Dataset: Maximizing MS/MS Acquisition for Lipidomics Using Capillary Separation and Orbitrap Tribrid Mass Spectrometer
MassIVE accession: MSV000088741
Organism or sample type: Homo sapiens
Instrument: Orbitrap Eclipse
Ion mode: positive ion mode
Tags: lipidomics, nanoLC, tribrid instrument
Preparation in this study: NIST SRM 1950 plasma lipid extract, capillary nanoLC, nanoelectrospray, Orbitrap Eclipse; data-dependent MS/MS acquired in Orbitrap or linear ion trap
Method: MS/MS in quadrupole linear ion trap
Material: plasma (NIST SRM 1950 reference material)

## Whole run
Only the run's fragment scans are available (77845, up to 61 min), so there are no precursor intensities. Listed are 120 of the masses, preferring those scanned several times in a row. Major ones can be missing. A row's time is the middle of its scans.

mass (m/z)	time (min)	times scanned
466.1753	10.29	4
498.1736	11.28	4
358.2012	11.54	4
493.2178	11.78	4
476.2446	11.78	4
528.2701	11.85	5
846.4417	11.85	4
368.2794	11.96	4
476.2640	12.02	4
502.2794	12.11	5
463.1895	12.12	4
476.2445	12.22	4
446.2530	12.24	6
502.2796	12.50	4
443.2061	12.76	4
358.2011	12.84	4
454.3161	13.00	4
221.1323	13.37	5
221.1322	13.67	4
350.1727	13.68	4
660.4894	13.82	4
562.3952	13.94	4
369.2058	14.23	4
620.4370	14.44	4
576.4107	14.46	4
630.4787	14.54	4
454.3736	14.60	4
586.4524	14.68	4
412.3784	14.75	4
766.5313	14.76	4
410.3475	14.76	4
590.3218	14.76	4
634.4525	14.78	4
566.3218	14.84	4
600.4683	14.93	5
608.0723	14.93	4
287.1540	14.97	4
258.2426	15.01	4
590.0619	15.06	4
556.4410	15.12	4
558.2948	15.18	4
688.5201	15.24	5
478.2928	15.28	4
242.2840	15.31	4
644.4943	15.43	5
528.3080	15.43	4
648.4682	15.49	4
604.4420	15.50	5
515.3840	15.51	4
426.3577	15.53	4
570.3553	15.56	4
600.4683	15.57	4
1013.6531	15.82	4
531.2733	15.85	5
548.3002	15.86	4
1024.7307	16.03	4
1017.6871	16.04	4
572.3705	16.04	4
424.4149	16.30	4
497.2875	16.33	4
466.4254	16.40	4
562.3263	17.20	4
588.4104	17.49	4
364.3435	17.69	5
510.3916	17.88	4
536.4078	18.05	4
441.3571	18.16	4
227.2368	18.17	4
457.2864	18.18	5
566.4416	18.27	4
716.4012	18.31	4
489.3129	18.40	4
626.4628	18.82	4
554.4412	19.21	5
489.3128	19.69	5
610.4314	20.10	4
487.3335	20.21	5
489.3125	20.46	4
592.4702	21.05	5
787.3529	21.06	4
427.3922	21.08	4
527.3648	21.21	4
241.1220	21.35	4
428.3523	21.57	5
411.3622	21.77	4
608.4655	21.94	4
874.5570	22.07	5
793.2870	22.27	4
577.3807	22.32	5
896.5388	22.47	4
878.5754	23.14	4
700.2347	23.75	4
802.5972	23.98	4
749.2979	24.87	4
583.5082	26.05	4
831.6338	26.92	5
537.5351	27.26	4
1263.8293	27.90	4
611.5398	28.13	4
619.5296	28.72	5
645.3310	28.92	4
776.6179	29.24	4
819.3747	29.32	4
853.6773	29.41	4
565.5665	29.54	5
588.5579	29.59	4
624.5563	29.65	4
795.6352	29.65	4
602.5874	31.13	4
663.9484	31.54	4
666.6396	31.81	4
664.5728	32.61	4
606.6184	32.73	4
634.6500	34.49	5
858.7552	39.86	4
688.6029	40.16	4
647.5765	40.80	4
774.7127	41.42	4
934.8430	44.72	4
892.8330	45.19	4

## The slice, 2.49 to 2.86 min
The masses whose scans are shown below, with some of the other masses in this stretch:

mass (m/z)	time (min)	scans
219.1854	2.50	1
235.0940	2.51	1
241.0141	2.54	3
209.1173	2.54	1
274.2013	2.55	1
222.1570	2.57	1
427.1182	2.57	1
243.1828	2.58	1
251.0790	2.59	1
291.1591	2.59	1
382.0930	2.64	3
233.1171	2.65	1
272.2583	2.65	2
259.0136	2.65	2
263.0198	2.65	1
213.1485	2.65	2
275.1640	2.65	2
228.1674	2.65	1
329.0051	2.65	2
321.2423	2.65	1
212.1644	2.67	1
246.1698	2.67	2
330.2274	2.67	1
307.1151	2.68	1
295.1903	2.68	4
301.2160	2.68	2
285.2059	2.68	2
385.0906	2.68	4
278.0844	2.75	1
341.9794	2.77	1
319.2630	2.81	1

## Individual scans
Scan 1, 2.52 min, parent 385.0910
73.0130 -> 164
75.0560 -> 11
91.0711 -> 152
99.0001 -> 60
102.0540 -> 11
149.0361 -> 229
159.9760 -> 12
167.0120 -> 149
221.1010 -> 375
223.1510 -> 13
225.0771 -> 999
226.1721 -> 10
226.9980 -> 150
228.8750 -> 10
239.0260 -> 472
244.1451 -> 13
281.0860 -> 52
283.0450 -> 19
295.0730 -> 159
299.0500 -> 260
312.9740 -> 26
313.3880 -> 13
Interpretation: Ranked ion formulas (unconfirmed): C17H17F3N2O3P+ 0.13. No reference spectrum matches.

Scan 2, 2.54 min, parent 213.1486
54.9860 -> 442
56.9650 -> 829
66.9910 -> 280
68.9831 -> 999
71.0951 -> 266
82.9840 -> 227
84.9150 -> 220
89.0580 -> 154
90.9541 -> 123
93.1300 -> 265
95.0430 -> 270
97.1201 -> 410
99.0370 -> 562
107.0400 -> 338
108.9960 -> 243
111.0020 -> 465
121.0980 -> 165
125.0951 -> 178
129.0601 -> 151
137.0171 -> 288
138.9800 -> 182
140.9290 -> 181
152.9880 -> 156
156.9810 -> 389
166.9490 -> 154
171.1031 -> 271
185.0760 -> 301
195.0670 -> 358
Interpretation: Tentative composition C12H21O3+. Some main peaks are unassigned, so the spectrum may be mixed.

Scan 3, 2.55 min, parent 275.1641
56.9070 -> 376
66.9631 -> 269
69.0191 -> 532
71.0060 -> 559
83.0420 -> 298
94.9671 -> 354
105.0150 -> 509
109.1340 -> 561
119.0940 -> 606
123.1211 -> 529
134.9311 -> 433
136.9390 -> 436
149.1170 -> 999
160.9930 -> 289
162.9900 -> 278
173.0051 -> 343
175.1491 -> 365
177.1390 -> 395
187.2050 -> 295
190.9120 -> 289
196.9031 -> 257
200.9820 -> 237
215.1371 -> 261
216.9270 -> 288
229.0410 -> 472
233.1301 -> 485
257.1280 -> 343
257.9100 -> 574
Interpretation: Tentative composition C17H23O3+. Some main peaks are unassigned, so the spectrum may be mixed.

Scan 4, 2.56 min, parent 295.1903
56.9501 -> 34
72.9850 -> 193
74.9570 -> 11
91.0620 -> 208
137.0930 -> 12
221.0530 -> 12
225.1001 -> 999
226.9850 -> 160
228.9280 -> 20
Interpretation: Reads as siloxane background ion. This scan alone may not settle the call. (p = 0.93)

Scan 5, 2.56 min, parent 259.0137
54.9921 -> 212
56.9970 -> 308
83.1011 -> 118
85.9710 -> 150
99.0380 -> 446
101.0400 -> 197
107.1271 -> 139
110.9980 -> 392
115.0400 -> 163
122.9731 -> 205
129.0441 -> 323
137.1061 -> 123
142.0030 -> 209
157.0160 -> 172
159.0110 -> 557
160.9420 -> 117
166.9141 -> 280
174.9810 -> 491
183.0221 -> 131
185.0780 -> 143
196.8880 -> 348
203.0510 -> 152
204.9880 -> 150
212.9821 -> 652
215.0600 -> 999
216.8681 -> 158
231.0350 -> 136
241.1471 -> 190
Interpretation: No formula scored well. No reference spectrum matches.

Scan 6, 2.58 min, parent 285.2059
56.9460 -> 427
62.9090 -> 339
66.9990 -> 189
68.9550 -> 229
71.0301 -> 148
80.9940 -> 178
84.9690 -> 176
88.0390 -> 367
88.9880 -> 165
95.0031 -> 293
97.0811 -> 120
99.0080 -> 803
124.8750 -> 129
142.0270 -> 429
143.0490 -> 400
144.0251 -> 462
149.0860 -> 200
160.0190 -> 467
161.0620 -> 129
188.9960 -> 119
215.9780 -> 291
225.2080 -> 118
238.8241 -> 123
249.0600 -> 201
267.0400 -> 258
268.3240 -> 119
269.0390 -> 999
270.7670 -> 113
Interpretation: Tentative composition C16H29O4+. Some main peaks are unassigned, so the spectrum may be mixed.

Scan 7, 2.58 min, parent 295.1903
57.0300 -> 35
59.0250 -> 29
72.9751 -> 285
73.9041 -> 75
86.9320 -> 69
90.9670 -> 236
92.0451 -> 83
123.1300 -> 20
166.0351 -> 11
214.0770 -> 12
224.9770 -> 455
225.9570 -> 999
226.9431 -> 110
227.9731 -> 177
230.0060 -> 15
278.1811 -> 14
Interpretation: Reads as siloxane background ion. This scan alone may not settle the call. (p = 0.93)

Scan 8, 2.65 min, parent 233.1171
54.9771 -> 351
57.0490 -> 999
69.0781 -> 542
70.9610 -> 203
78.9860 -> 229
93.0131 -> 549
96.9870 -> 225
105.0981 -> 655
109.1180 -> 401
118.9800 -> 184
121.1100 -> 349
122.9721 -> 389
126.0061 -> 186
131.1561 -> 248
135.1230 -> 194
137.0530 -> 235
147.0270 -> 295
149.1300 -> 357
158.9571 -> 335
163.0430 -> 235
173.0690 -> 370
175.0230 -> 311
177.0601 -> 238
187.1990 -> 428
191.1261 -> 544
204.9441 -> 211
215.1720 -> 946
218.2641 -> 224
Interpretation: Tentative composition C14H17O3+. Another ion of the same compound would help confirm this. Some main peaks are unassigned, so the spectrum may be mixed.

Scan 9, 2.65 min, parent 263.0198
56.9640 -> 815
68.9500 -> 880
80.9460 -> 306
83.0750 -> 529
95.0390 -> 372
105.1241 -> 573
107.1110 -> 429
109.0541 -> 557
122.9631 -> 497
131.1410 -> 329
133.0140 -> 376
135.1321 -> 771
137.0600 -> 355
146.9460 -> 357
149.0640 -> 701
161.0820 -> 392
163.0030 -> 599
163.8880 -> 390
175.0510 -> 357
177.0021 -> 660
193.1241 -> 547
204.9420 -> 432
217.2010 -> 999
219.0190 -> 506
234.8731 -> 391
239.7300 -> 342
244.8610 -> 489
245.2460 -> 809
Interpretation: No formula scored well. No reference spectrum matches.

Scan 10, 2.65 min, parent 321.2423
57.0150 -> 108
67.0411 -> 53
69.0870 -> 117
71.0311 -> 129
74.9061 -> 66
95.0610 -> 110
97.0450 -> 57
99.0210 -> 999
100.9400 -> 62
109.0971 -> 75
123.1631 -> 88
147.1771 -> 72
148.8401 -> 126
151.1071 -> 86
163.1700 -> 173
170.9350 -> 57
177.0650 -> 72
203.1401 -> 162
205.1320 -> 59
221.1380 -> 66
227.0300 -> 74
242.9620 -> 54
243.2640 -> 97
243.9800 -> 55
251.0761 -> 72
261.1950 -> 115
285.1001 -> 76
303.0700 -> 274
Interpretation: Tentative composition C20H33O3+. Some main peaks are unassigned, so the spectrum may be mixed.

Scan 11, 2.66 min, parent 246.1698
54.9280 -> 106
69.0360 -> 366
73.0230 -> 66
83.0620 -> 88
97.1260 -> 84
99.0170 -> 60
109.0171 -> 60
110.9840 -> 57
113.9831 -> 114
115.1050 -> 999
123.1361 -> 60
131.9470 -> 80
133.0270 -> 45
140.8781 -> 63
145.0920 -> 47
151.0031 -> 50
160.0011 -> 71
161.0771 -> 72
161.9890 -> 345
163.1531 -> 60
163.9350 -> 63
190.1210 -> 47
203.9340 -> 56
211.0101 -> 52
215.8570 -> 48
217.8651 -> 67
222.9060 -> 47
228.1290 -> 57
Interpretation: Tentative composition C12H24NO4+. Some main peaks are unassigned, so the spectrum may be mixed.

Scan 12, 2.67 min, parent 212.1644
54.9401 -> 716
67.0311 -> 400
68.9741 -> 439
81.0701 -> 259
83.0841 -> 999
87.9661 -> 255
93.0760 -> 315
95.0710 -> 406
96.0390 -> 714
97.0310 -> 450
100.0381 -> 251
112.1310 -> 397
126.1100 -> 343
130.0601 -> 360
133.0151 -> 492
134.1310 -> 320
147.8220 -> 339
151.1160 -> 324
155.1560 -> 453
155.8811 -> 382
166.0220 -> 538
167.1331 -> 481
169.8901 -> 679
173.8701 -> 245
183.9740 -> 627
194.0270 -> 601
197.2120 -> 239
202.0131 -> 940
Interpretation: Tentative composition C12H22NO2+.

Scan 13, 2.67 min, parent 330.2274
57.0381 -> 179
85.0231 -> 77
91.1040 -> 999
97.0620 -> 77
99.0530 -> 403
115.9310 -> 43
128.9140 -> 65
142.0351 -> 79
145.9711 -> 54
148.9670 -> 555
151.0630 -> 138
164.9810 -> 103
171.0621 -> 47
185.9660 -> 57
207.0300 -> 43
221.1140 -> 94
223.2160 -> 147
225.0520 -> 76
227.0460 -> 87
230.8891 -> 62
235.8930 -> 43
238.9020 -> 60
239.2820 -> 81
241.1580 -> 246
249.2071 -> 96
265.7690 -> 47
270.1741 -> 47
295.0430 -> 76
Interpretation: Tentative composition C17H32NO5+. Some main peaks are unassigned, so the spectrum may be mixed.

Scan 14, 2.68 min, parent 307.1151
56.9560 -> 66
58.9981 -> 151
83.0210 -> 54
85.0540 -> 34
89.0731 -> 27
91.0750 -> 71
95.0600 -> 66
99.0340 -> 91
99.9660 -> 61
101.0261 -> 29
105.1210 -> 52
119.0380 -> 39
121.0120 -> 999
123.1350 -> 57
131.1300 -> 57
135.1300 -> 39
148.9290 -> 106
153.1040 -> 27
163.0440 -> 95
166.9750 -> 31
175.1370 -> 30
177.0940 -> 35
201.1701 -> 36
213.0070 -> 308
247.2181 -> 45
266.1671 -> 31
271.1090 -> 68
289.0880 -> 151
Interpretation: No formula scored well. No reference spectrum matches.

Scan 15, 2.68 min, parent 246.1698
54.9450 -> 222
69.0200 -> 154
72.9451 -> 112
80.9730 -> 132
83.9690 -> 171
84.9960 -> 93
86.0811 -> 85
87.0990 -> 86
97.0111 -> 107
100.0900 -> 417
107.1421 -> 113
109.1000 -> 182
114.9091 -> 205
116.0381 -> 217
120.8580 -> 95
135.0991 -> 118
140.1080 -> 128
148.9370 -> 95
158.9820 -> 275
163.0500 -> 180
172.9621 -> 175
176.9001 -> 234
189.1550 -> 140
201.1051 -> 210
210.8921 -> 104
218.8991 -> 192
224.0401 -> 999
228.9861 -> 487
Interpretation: Tentative composition C12H24NO4+. Some main peaks are unassigned, so the spectrum may be mixed.

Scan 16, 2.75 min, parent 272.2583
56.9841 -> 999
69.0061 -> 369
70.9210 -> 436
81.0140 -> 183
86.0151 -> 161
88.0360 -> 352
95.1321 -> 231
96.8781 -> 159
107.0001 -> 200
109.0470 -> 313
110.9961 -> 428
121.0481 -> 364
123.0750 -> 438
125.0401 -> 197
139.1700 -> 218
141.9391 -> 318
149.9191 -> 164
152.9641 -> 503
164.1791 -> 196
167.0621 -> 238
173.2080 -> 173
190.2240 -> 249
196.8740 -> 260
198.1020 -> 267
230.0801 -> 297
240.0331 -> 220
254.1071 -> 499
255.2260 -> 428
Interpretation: Tentative composition C16H34NO2+. Some main peaks are unassigned, so the spectrum may be mixed.

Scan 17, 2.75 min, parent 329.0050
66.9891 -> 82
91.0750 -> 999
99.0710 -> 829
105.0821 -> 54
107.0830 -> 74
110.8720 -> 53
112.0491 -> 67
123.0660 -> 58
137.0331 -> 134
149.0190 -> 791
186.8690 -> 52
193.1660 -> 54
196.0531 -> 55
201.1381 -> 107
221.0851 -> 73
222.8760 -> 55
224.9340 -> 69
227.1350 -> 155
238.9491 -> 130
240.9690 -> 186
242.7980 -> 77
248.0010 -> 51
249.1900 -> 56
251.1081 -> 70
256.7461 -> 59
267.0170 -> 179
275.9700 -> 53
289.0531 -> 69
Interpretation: No formula scored well. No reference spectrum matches.

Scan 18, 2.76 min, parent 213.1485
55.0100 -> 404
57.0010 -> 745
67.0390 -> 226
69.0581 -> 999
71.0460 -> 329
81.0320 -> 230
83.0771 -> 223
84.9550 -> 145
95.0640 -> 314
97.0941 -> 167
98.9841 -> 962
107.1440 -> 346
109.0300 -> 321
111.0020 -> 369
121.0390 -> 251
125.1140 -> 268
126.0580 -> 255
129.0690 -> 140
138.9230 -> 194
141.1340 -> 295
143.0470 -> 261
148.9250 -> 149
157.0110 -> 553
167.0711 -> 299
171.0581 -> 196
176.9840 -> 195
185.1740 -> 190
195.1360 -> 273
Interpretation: Tentative composition C12H21O3+. Some main peaks are unassigned, so the spectrum may be mixed.

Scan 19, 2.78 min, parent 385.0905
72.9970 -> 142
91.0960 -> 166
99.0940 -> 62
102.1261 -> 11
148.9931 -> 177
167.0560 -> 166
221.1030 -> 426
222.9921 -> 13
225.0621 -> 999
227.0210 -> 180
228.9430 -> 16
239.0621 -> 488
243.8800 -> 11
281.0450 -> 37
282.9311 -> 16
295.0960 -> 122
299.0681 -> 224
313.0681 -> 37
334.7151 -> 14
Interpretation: Reads as siloxane background ion. This scan alone may not settle the call. (p = 0.93)

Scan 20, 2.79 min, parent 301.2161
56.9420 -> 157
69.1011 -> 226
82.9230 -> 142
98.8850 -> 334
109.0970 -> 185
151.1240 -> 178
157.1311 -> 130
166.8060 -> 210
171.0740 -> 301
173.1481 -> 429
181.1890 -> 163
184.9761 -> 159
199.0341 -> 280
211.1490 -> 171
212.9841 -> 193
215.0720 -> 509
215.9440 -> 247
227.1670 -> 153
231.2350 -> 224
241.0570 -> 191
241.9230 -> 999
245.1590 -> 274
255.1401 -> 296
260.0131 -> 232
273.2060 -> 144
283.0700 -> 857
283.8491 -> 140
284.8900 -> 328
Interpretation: Tentative composition C20H29O2+. Some main peaks are unassigned, so the spectrum may be mixed.

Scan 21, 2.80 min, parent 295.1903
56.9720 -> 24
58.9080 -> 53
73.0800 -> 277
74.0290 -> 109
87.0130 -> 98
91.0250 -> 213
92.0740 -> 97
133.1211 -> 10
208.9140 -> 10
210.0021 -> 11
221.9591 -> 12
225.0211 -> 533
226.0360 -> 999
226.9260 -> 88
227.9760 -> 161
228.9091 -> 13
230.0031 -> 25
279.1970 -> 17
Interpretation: Reads as siloxane background ion. This scan alone may not settle the call. (p = 0.93)

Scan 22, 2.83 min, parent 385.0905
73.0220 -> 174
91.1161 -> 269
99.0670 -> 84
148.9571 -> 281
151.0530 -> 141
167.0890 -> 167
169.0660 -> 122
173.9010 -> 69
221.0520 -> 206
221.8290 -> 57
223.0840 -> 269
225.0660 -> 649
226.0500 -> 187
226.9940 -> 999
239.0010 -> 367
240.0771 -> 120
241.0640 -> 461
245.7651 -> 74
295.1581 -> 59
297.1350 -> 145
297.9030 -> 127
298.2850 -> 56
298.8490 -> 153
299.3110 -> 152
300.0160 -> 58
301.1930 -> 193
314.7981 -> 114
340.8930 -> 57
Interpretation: Reads as siloxane background ion. This scan alone may not settle the call. (p = 0.93)

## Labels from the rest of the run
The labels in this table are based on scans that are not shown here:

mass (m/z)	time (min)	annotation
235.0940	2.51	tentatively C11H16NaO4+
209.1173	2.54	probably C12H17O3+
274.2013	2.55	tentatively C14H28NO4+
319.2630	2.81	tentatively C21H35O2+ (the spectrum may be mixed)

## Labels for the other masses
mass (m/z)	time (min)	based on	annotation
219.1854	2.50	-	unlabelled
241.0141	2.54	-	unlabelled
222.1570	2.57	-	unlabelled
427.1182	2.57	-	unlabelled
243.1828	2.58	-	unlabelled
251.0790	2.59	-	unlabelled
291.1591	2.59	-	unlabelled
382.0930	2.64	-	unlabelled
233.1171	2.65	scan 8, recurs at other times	tentatively C14H17O3+ (the spectrum may be mixed) (perhaps background, or a peak's tail)
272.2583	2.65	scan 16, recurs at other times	tentatively C16H34NO2+ (the spectrum may be mixed) (perhaps background, or a peak's tail)
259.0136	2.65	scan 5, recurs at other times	unlabelled (perhaps background, or a peak's tail)
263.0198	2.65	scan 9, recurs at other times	unlabelled (perhaps background, or a peak's tail)
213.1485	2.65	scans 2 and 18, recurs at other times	tentatively C12H21O3+ (the spectrum may be mixed) (perhaps background, or a peak's tail)
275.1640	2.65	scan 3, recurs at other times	tentatively C17H23O3+ (the spectrum may be mixed) (perhaps background, or a peak's tail)
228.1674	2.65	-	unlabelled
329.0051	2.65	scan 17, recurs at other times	unlabelled (perhaps background, or a peak's tail)
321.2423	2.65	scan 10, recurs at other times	tentatively C20H33O3+ (the spectrum may be mixed) (perhaps background, or a peak's tail)
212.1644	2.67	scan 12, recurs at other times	tentatively C12H22NO2+ (perhaps background, or a peak's tail)
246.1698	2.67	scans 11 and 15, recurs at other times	tentatively C12H24NO4+ (the spectrum may be mixed) (perhaps background, or a peak's tail)
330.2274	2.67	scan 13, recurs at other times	tentatively C17H32NO5+ (the spectrum may be mixed) (perhaps background, or a peak's tail)
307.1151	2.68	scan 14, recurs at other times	unlabelled (perhaps background, or a peak's tail)
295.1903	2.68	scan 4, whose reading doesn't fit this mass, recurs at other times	unlabelled (perhaps background, or a peak's tail)
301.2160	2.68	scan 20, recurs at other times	tentatively C20H29O2+ (the spectrum may be mixed) (perhaps background, or a peak's tail)
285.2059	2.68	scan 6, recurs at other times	tentatively C16H29O4+ (the spectrum may be mixed) (perhaps background, or a peak's tail)
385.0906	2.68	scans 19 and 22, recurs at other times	probably a siloxane background ion (perhaps background, or a peak's tail)
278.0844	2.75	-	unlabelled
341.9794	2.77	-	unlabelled